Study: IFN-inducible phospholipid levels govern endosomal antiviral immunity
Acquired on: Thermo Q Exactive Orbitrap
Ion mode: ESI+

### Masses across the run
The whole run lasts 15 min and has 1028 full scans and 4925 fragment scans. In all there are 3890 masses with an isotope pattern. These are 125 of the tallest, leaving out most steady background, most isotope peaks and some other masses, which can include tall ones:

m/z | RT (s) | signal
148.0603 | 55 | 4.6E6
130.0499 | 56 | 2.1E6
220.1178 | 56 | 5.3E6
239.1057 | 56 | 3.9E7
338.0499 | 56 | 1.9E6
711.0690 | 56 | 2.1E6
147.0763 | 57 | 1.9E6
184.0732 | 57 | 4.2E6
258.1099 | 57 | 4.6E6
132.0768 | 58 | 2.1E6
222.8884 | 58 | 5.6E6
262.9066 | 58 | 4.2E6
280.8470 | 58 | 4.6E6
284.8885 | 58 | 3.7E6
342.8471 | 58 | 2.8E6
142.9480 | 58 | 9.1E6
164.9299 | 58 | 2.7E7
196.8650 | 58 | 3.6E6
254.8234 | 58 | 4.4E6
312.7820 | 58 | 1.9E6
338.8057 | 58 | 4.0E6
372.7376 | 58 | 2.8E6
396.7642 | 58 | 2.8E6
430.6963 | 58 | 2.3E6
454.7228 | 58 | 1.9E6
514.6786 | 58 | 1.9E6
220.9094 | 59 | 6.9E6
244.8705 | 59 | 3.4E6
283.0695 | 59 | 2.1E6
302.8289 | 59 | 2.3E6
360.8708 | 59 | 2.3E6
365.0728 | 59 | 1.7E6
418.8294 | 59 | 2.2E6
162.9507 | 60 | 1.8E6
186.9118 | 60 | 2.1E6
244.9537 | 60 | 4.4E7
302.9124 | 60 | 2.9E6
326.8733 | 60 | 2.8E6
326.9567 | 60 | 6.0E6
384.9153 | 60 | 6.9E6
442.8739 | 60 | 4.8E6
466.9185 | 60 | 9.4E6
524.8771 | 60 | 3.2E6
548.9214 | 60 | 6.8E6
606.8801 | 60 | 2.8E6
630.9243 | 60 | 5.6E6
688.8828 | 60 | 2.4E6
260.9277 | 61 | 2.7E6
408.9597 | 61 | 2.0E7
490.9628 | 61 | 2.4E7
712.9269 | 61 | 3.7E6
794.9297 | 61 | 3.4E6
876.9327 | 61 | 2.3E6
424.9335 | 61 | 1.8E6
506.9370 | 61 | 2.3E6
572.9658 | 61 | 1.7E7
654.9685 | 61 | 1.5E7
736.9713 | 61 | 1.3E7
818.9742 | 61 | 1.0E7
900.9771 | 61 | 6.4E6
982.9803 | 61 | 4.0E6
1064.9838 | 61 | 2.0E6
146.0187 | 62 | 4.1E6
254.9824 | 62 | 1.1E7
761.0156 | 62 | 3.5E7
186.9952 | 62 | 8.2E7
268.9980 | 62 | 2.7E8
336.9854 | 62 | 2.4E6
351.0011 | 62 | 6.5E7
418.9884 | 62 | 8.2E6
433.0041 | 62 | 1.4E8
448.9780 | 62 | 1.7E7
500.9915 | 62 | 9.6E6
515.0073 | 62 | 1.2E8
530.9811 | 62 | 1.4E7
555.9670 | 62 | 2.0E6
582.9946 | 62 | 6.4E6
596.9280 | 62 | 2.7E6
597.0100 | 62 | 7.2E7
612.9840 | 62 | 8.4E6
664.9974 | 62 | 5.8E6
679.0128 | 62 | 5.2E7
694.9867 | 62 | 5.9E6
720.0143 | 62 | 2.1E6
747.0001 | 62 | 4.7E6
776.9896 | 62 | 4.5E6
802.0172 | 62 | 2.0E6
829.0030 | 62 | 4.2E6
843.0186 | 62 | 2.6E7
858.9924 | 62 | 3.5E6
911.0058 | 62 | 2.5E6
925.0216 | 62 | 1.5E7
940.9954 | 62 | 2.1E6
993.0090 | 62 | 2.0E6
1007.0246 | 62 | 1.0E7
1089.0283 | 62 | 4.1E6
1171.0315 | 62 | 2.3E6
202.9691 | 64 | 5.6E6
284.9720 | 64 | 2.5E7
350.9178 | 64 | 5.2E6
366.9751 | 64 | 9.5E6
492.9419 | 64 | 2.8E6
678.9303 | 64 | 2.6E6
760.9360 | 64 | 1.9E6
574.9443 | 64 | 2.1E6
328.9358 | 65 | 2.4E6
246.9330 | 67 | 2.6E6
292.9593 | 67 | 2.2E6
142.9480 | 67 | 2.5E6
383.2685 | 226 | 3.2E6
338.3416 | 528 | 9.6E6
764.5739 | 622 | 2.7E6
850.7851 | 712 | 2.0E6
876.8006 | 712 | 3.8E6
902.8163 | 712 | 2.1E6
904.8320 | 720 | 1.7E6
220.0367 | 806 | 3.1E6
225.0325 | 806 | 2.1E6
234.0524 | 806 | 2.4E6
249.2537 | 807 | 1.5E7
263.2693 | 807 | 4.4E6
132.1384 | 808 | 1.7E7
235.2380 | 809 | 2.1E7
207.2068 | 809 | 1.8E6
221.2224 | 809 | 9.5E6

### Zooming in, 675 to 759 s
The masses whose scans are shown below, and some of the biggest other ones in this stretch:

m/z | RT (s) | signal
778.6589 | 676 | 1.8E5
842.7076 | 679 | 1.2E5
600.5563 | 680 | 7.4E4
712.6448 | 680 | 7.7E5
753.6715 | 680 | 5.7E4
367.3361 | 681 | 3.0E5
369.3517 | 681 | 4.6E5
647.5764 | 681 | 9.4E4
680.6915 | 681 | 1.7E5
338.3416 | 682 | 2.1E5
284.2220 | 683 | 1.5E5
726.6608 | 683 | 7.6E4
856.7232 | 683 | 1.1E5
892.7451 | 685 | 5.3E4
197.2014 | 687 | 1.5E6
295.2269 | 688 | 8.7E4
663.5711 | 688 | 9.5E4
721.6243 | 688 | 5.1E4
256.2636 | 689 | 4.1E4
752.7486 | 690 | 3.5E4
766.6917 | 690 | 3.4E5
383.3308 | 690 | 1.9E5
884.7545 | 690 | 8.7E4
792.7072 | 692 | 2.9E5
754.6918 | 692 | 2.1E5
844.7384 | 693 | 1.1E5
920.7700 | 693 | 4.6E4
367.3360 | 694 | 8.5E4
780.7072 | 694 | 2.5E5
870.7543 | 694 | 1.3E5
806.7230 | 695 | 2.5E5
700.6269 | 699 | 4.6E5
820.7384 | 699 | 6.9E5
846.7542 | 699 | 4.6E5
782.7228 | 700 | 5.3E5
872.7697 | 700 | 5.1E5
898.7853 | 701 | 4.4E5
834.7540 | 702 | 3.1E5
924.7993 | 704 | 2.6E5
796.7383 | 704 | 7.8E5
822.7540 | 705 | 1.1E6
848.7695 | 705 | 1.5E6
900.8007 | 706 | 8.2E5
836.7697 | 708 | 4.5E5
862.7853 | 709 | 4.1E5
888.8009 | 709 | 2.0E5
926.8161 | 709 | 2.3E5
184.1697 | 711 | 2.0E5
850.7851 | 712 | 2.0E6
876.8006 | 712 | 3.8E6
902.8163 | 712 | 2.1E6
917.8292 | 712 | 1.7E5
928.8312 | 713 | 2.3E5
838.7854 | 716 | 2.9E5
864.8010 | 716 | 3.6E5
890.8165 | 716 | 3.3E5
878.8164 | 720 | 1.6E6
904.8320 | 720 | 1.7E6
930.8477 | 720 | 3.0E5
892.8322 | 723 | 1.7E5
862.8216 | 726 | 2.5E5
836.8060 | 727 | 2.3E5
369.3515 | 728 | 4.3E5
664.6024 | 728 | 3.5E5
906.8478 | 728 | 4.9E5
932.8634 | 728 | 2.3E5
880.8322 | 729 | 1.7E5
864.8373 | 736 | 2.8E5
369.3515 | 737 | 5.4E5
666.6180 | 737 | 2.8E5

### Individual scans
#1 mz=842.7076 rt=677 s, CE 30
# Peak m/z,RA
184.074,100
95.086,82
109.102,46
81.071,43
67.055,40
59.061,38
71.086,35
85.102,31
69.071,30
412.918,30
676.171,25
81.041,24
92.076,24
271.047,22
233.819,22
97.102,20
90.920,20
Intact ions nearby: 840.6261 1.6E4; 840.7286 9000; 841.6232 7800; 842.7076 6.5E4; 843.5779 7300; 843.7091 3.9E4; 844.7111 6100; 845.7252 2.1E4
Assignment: Low-mass fragments fit 109.102 C8H13+, 97.102 C7H13+, 95.086 C7H11+, 85.102 C6H13+, 81.071 C6H9+, 69.071 C5H9+.

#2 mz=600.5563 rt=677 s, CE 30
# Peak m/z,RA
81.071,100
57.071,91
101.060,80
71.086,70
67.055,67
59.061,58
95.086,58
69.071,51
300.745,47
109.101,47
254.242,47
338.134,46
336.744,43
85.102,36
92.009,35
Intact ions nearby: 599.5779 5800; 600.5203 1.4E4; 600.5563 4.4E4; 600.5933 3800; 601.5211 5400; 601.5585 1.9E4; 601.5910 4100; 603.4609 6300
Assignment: Ion C36H74NO5+, likely [M+NH4]+ of C36H70O5; structure open. Likely class: Glycerolipids.
Annotated peaks:
  109.101: C8H13+
  101.060: C5H9O2+
  95.086: C7H11+
  85.102: C6H13+
  81.071: C6H9+
  71.086: C5H11+
  69.071: C5H9+
  67.055: C5H7+
  57.071: C4H9+
Chance of each structure for C36H70O5 [M+NH4]+:
  (2-pentadecanoyloxy-3-propan-2-yloxypropyl) pentadecanoate, CCCCCCCCCCCCCCC(=O)OCC(COC(C)C)OC(=O)CCCCCCCCCCCCCC, p=0.13
  (2-hexadecanoyloxy-4-hydroxybutyl) hexadecanoate, CCCCCCCCCCCCCCCC(=O)OCC(CCO)OC(=O)CCCCCCCCCCCCCCC, p=0.06
  [(2S)-2-hexadecanoyloxy-3-methoxypropyl] hexadecanoate, CCCCCCCCCCCCCCCC(=O)OCC(COC)OC(=O)CCCCCCCCCCCCCCC, p=0.05
  other, p=0.76

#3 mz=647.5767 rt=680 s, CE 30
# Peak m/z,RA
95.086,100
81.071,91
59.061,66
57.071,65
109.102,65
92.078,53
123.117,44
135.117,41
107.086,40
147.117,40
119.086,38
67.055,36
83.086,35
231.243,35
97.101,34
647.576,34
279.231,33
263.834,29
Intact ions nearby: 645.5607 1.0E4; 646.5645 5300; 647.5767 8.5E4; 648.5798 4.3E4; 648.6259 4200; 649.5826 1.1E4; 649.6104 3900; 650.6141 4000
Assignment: Tentative composition C45H75O2+. This scan alone may not settle the call.
Annotated peaks:
  647.576: C45H75O2+ (precursor)
  147.117: C11H15+
  135.117: C10H15+
  123.117: C9H15+
  119.086: C9H11+
  109.102: C8H13+
  107.086: C8H11+
  97.101: C7H13+
  95.086: C7H11+
  83.086: C6H11+
  81.071: C6H9+
  67.055: C5H7+
  57.071: C4H9+

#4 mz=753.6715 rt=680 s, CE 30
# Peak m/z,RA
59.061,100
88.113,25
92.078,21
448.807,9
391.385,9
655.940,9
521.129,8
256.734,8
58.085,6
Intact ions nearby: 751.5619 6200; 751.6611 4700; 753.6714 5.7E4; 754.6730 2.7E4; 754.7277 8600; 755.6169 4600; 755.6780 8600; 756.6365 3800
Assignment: Tentative composition C45H89N2O6+. This ion alone may not settle the call.
Annotated peaks:
  88.113: C5H14N+
  59.061: C2H7N2+

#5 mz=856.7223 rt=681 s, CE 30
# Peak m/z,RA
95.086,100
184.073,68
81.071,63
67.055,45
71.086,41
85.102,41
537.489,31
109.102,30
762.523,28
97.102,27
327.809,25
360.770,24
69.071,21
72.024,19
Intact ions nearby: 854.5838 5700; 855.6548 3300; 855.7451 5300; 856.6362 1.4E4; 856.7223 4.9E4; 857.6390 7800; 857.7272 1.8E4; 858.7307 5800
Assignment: Low-mass fragments fit 109.102 C8H13+, 97.102 C7H13+, 95.086 C7H11+, 85.102 C6H13+, 81.071 C6H9+, 71.086 C5H11+.

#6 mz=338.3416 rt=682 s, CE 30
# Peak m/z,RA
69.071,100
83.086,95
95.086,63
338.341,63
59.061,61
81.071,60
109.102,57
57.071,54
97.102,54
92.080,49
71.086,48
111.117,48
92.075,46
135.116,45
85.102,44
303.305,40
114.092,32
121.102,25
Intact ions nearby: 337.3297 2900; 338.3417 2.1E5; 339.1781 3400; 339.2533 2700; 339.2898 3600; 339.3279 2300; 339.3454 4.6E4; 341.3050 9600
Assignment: Precursor loses H2O + NH3 to 303.305. Tentative formulas, best first: C22H44NO+ 0.82. The first would be C22H43NO as [M+H]+. Assuming C22H44NO+: assigned product ions: 303.305 C22H39+, 135.116 C10H15+, 121.102 C9H13+, 114.092 C6H12NO+, 111.117 C8H15+, 109.102 C8H13+, 97.102 C7H13+, 95.086 C7H11+, 85.102 C6H13+, 83.086 C6H11+, 81.071 C6H9+, 71.086 C5H11+, 69.071 C5H9+, 57.071 C4H9+.

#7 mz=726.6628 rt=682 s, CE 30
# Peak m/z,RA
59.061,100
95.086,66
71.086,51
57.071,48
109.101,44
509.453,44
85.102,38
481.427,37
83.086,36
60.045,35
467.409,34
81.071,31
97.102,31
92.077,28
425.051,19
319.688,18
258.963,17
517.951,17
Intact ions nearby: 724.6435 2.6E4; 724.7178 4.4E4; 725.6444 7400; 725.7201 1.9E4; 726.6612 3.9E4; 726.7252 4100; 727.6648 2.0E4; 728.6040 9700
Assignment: Ion formula C44H88NO6+; adduct and structure open. Likely class: Glycerolipids. This scan alone may not settle the call.
Annotated peaks:
  481.427: C30H57O4+
  109.101: C8H13+
  97.102: C7H13+
  95.086: C7H11+
  85.102: C6H13+
  83.086: C6H11+
  81.071: C6H9+
  71.086: C5H11+
  57.071: C4H9+

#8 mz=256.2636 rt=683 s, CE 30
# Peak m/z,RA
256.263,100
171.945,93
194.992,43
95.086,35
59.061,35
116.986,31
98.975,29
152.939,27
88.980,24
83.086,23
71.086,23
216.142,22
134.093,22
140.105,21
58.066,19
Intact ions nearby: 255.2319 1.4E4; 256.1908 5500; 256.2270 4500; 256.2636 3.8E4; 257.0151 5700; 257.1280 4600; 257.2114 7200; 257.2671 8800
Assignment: Low-mass fragments fit 83.086 C6H11+, 71.086 C5H11+.

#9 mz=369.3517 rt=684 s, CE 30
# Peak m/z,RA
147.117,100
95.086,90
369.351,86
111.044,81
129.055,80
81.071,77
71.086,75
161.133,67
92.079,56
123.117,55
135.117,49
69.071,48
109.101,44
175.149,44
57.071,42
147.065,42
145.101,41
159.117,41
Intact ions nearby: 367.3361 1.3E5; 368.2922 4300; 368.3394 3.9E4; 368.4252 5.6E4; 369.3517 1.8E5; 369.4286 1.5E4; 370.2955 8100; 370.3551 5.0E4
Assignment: Ion formula C27H45+; adduct and structure open. May be an in-source fragment.
Annotated peaks:
  369.351: C27H45+ (precursor)
  175.149: C13H19+
  161.133: C12H17+
  159.117: C12H15+
  147.117: C11H15+
  145.101: C11H13+
  135.117: C10H15+
  123.117: C9H15+
  109.101: C8H13+
  95.086: C7H11+
  81.071: C6H9+
  71.086: C5H11+
  69.071: C5H9+
  57.071: C4H9+

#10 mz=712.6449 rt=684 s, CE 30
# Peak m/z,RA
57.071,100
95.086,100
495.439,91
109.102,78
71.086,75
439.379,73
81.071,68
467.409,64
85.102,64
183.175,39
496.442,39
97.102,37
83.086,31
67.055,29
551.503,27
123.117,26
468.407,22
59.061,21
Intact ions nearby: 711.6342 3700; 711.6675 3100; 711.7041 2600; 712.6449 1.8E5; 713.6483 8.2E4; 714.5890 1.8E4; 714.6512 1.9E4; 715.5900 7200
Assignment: Ion formula C43H86NO6+; adduct and structure open. Likely class: Glycerolipids.
Annotated peaks:
  468.407: C28H54NO4+
  439.379: C27H51O4+
  183.175: C12H23O+
  123.117: C9H15+
  109.102: C8H13+
  97.102: C7H13+
  95.086: C7H11+
  85.102: C6H13+
  83.086: C6H11+
  81.071: C6H9+
  71.086: C5H11+
  67.055: C5H7+
  57.071: C4H9+

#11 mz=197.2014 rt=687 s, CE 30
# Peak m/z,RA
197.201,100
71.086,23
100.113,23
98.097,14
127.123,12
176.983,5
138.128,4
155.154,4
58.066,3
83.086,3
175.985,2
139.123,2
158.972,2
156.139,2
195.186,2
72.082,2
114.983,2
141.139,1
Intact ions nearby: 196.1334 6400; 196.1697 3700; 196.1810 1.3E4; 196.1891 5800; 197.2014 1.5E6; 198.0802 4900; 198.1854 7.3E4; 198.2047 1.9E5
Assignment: Ion C12H25N2+, likely [M+H]+ of C12H24N2; structure open.
Annotated peaks:
  197.201: C12H25N2+ (precursor)
  155.154: C9H19N2+ loss of C3H6
  141.139: C8H17N2+ loss of C4H8
  139.123: C8H15N2+ loss of C4H10
  138.128: C9H16N+ loss of C3H9N
  127.123: C7H15N2+ loss of C5H10
  100.113: C6H14N+ loss of C6H11N
  98.097: C6H12N+ loss of C6H13N
  83.086: C6H11+
  72.082: C4H10N+
  71.086: C5H11+
  58.066: C3H8N+

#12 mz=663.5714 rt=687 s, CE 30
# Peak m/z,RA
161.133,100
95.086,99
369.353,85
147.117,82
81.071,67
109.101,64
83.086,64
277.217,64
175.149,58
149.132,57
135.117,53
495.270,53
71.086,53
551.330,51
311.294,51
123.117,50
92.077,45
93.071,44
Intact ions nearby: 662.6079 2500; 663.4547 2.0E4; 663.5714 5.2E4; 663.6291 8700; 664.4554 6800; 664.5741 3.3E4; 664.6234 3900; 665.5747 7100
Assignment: Ion C45H75O3+, likely [M+H]+ of C45H74O3; structure open. Likely class: Steroids and steroid derivatives. This scan alone may not settle the call.
Annotated peaks:
  369.353: C27H45+
  277.217: C18H29O2+
  175.149: C13H19+
  161.133: C12H17+
  149.132: C11H17+
  147.117: C11H15+
  135.117: C10H15+
  123.117: C9H15+
  109.101: C8H13+
  95.086: C7H11+
  93.071: C7H9+
  83.086: C6H11+
  81.071: C6H9+
  71.086: C5H11+

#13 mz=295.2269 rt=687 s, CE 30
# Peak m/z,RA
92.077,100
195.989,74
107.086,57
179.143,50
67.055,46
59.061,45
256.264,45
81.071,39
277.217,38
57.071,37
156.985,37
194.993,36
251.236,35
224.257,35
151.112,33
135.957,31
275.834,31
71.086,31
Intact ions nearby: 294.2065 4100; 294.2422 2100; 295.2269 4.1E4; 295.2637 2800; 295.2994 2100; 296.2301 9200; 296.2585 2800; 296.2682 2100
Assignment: Tentative composition C18H31O3+. Some main peaks are unassigned, so the spectrum may be mixed.

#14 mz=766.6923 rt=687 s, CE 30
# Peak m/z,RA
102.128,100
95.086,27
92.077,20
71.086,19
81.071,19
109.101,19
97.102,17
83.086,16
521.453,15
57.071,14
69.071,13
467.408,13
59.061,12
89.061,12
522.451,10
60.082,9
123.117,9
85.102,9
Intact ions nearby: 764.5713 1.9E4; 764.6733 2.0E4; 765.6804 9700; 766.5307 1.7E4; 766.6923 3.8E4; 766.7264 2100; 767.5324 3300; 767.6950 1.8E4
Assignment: Tentative composition C47H92NO6+. Likely class: Glycerolipids.
Annotated peaks:
  123.117: C9H15+
  109.101: C8H13+
  97.102: C7H13+
  95.086: C7H11+
  85.102: C6H13+
  83.086: C6H11+
  81.071: C6H9+
  71.086: C5H11+
  69.071: C5H9+
  57.071: C4H9+

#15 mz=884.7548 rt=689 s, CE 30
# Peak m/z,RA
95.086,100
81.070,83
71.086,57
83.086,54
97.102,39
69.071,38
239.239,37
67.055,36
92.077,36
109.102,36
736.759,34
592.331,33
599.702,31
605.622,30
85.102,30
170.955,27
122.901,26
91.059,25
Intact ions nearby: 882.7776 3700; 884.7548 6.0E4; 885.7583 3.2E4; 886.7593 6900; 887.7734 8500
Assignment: Low-mass fragments fit 109.102 C8H13+, 97.102 C7H13+, 95.086 C7H11+, 85.102 C6H13+, 83.086 C6H11+, 81.070 C6H9+, 67.055 C5H7+.

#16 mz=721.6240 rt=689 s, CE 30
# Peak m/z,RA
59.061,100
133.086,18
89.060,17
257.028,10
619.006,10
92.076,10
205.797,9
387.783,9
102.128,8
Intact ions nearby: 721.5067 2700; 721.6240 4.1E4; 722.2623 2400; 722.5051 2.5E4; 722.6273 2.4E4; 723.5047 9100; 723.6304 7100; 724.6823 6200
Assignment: Low-mass fragments fit 102.128 C6H16N+, 89.060 C4H9O2+.

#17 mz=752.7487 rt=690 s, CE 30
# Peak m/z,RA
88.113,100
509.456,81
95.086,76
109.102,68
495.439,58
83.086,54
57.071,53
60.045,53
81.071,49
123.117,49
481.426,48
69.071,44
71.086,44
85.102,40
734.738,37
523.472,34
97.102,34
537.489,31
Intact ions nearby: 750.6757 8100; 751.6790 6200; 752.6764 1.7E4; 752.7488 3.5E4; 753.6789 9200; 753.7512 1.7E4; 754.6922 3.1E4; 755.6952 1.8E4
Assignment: Tentative composition C48H98NO4+. Likely class: Glycerolipids.
Annotated peaks:
  123.117: C9H15+
  109.102: C8H13+
  97.102: C7H13+
  95.086: C7H11+
  85.102: C6H13+
  83.086: C6H11+
  81.071: C6H9+
  71.086: C5H11+
  69.071: C5H9+
  57.071: C4H9+

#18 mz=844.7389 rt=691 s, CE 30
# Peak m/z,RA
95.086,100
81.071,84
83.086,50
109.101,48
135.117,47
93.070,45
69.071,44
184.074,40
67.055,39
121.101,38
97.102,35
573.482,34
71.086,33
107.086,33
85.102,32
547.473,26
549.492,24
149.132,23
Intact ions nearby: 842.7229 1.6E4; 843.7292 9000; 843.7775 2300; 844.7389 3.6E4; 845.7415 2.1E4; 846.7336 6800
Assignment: Low-mass fragments fit 135.117 C10H15+, 121.101 C9H13+, 109.101 C8H13+, 107.086 C8H11+, 97.102 C7H13+, 95.086 C7H11+, 93.070 C7H9+, 85.102 C6H13+, 83.086 C6H11+, 81.071 C6H9+, 71.086 C5H11+, 69.071 C5H9+, 67.055 C5H7+. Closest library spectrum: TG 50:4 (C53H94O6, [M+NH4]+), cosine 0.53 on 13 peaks; too weak to name it. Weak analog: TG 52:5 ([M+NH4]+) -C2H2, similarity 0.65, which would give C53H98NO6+.

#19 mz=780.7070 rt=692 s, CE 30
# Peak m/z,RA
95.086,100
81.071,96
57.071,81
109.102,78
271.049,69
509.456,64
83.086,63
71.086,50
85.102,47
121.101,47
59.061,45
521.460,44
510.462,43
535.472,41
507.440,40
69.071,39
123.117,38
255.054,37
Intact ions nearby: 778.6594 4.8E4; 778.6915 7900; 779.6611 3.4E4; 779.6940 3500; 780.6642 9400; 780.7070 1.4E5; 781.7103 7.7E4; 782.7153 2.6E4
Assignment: Ion formula C48H94NO6+; adduct and structure open. Likely class: Glycerolipids.
Annotated peaks:
  521.460: C33H61O4+
  123.117: C9H15+
  121.101: C9H13+
  109.102: C8H13+
  95.086: C7H11+
  85.102: C6H13+
  83.086: C6H11+
  81.071: C6H9+
  71.086: C5H11+
  69.071: C5H9+
  57.071: C4H9+

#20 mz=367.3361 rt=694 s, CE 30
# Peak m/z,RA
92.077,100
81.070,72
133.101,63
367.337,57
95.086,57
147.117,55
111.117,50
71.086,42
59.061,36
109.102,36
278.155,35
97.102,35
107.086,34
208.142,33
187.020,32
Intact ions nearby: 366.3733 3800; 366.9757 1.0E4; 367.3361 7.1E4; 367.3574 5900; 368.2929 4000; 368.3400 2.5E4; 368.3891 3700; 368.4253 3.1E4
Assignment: Ion formula C27H43+; adduct and structure open. Likely class: Steroids and steroid derivatives. This scan alone may not settle the call.
Annotated peaks:
  367.337: C27H43+ (precursor)
  147.117: C11H15+
  133.101: C10H13+
  111.117: C8H15+
  109.102: C8H13+
  107.086: C8H11+
  97.102: C7H13+
  95.086: C7H11+
  81.070: C6H9+
  71.086: C5H11+
Chance of each structure:
  4beta-hydroxy-cholesterol (LMST01010014), CC(C)CCCC(C)C1CCC2C3CC=C4C(O)C(O)CCC4(C)C3CCC12C as [M+H-2H2O]+, p=0.28
  7alpha-Hydroxycholesterol, CC(C)CCCC(C)C1CCC2C3C(O)C=C4CC(O)CCC4(C)C3CCC12C as [M+H-2H2O]+, p=0.08
  Previtamin D3, CC1=C(C=CC2=CCCC3(C)C2CCC3C(C)CCCC(C)C)CC(O)CC1 as [M+H-H2O]+, p=0.03
  20S-Hydroxycholesterol, CC(C)CCCC(C)(O)C1CCC2C3CC=C4CC(O)CCC4(C)C3CCC21C as [M+H-2H2O]+, p=0.03
  CC(C)CCCC(C)C1CCC2C3CC(O)C4=CC(O)CCC4(C)C3CCC12C as [M+H-2H2O]+, p=0.03
  other, p=0.55

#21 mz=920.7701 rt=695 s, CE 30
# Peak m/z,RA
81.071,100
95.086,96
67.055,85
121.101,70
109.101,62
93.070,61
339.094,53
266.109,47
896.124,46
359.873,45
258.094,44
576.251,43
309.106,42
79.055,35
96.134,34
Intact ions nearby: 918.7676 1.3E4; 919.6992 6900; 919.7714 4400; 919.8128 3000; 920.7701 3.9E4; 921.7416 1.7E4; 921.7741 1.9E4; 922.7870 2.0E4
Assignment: Tentative composition C59H102NO6+.
Annotated peaks:
  121.101: C9H13+
  109.101: C8H13+
  95.086: C7H11+
  93.070: C7H9+
  81.071: C6H9+
  79.055: C6H7+
  67.055: C5H7+

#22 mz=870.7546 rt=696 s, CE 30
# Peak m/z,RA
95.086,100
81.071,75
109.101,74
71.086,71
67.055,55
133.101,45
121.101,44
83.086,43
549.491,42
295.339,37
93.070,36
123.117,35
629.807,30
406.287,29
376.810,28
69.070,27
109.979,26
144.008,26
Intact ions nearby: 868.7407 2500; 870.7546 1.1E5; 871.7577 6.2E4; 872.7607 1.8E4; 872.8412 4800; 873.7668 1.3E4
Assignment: Tentative composition C55H100NO6+.
Annotated peaks:
  549.491: C35H65O4+
  133.101: C10H13+
  123.117: C9H15+
  121.101: C9H13+
  109.101: C8H13+
  95.086: C7H11+
  93.070: C7H9+
  83.086: C6H11+
  81.071: C6H9+
  71.086: C5H11+
  69.070: C5H9+
  67.055: C5H7+

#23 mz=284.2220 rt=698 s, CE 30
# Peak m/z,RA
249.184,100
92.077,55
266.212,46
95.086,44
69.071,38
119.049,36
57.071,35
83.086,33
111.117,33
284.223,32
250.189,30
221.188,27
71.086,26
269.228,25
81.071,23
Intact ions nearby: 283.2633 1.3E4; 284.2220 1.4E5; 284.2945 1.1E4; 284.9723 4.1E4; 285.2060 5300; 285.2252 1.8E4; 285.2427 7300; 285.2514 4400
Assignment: Ion formula C16H30NO3+; adduct and structure open.
Annotated peaks:
  284.223: C16H30NO3+ (precursor)
  266.212: C16H28NO2+ loss of H2O
  119.049: C8H7O+
  111.117: C8H15+
  95.086: C7H11+
  83.086: C6H11+
  81.071: C6H9+
  71.086: C5H11+
  69.071: C5H9+
  57.071: C4H9+

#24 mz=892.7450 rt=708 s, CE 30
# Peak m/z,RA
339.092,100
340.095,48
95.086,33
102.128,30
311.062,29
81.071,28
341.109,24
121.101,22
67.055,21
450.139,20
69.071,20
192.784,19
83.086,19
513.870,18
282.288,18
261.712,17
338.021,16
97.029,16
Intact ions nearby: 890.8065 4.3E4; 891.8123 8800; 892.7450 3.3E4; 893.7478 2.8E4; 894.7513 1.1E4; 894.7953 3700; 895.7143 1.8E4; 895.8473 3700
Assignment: Low-mass fragments fit 102.128 C6H16N+, 97.029 C5H5O2+, 95.086 C7H11+, 83.086 C6H11+, 81.071 C6H9+.

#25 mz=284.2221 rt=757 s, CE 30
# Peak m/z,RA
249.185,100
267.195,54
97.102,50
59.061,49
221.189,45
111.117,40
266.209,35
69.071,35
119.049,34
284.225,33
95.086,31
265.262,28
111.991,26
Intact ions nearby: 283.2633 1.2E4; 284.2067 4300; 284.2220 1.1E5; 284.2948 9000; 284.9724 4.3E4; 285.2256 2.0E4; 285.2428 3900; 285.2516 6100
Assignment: Ion formula C16H30NO3+; adduct and structure open.
Annotated peaks:
  284.225: C16H30NO3+ (precursor)
  249.185: C16H25O2+ loss of H2O + NH3
  119.049: C8H7O+
  111.117: C8H15+
  97.102: C7H13+
  95.086: C7H11+
  69.071: C5H9+

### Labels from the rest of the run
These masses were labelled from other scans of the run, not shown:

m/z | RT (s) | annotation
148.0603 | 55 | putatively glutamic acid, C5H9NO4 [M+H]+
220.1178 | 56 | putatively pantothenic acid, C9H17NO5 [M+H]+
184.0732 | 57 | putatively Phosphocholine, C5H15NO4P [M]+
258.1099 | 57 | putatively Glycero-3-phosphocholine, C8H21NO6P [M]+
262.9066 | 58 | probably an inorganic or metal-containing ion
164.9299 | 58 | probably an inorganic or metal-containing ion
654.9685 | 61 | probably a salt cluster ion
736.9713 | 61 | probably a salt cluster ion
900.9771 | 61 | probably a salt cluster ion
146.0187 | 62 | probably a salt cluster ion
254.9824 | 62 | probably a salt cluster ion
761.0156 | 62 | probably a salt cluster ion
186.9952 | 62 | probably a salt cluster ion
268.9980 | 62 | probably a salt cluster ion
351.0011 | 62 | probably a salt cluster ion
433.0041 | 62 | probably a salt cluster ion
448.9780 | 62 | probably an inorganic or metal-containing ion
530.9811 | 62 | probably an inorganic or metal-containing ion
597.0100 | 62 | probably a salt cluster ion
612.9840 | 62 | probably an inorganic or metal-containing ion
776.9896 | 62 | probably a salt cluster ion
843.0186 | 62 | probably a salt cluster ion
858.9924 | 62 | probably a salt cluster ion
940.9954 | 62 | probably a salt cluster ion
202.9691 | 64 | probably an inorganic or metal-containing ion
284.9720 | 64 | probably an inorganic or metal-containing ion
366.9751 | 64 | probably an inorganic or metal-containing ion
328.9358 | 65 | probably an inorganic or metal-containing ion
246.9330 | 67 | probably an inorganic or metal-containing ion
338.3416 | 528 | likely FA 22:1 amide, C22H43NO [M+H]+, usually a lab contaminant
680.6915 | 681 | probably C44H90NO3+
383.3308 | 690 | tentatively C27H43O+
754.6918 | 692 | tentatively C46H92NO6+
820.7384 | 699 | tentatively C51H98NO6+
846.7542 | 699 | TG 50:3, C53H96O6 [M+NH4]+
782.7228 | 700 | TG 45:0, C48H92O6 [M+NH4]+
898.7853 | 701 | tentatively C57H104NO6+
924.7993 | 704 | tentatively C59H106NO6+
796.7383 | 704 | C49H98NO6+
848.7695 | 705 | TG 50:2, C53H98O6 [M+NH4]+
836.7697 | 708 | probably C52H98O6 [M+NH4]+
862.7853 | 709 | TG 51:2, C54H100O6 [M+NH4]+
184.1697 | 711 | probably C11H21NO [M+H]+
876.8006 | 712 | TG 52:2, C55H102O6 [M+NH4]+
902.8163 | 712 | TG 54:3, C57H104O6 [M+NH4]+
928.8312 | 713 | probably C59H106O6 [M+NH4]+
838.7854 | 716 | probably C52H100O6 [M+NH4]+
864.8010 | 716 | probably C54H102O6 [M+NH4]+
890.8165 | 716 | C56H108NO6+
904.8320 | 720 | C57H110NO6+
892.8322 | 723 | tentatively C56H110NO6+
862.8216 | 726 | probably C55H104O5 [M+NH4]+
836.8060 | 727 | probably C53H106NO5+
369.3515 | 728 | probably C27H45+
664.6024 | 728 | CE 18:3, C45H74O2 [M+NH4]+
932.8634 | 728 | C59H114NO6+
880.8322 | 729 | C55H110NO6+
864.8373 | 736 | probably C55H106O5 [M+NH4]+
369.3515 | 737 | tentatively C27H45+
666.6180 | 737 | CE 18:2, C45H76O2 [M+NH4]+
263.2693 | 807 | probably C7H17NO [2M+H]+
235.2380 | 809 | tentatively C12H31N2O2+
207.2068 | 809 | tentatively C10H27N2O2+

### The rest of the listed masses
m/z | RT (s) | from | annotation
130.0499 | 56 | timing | probably [M+H-H2O]+ of the molecule that gives 148.0603 (putatively glutamic acid)
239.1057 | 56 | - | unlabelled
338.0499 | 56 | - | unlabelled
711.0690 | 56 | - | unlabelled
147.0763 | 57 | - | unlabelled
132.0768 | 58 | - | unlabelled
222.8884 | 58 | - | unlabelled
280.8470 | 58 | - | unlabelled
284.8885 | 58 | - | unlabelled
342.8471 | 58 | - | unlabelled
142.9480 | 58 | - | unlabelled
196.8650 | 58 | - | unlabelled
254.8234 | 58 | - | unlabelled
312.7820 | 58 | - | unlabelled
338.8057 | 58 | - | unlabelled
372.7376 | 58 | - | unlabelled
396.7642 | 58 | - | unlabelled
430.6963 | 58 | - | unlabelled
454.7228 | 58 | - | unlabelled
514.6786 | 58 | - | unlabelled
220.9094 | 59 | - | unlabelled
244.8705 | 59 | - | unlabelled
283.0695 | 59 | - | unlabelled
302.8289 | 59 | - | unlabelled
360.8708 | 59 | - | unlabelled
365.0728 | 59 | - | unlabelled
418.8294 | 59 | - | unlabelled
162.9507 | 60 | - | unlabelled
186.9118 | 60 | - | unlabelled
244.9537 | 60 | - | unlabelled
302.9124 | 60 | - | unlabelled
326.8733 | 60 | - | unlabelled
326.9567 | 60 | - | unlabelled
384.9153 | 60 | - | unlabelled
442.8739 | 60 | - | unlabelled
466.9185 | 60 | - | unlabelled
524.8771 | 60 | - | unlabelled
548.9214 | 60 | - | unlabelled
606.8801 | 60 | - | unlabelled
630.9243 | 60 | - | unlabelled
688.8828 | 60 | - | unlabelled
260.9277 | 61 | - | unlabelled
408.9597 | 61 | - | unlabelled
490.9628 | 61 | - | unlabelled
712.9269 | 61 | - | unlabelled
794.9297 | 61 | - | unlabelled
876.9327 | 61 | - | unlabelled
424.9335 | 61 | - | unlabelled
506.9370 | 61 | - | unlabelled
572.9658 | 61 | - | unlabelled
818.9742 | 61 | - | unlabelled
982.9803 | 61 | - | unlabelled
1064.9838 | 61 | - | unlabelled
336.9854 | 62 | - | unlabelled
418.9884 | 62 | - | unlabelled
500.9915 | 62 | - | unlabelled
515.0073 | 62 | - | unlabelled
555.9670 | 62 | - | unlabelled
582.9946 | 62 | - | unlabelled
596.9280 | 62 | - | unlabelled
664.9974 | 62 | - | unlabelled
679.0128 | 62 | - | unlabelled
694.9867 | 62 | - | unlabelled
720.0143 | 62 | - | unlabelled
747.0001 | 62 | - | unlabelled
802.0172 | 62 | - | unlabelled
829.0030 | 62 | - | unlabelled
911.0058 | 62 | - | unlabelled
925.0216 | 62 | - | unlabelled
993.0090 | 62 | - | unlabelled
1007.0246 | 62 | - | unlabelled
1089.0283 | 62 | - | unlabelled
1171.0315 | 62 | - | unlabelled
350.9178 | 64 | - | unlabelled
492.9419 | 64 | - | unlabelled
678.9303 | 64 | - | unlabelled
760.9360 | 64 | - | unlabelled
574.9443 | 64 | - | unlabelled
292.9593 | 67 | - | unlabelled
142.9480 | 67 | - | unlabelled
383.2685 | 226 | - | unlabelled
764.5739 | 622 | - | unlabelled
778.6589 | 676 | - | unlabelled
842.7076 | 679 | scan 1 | unlabelled
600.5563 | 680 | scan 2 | probably C36H70O5 [M+NH4]+
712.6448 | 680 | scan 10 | C43H86NO6+
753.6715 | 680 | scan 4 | tentatively C45H89N2O6+
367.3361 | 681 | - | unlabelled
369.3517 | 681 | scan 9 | C27H45+
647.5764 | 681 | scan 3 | tentatively C45H75O2+
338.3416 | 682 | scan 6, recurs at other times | unlabelled (perhaps background, or a peak's tail)
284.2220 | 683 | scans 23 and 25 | C16H30NO3+
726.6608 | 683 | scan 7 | probably C44H88NO6+
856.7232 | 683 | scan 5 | unlabelled
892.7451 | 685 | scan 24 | unlabelled
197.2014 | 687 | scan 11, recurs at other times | probably C12H24N2 [M+H]+ (perhaps background, or a peak's tail)
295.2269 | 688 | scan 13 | tentatively C18H31O3+ (the spectrum may be mixed)
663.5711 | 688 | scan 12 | probably C45H74O3 [M+H]+
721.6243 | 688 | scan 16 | unlabelled
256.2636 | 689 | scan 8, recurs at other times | unlabelled (perhaps background, or a peak's tail)
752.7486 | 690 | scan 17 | tentatively C48H98NO4+
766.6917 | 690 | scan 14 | tentatively C47H92NO6+
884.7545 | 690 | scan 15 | unlabelled
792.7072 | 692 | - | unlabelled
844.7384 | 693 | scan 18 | unlabelled
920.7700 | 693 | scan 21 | tentatively C59H102NO6+
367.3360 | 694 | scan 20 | probably C27H43+
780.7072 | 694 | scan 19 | C48H94NO6+
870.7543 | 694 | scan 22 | tentatively C55H100NO6+
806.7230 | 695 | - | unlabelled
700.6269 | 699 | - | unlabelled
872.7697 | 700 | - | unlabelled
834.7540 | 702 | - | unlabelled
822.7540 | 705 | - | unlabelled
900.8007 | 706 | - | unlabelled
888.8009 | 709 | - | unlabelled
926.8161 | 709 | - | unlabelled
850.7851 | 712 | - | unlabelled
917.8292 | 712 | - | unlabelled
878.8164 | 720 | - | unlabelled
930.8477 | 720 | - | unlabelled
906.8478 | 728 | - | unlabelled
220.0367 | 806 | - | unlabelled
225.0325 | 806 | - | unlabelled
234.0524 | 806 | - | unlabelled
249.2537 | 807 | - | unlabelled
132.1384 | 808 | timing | probably [M+H]+ of the molecule that gives 263.2693 (C7H17NO)
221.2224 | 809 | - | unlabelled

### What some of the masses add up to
- At 55 s, 2 masses probably come from one molecule, putatively glutamic acid (C5H9NO4): 148.0603 [M+H]+ and 130.0499 [M+H-H2O]+.
- At 807 s, 2 masses probably come from one molecule, C7H17NO: 263.2693 [2M+H]+ and 132.1384 [M+H]+.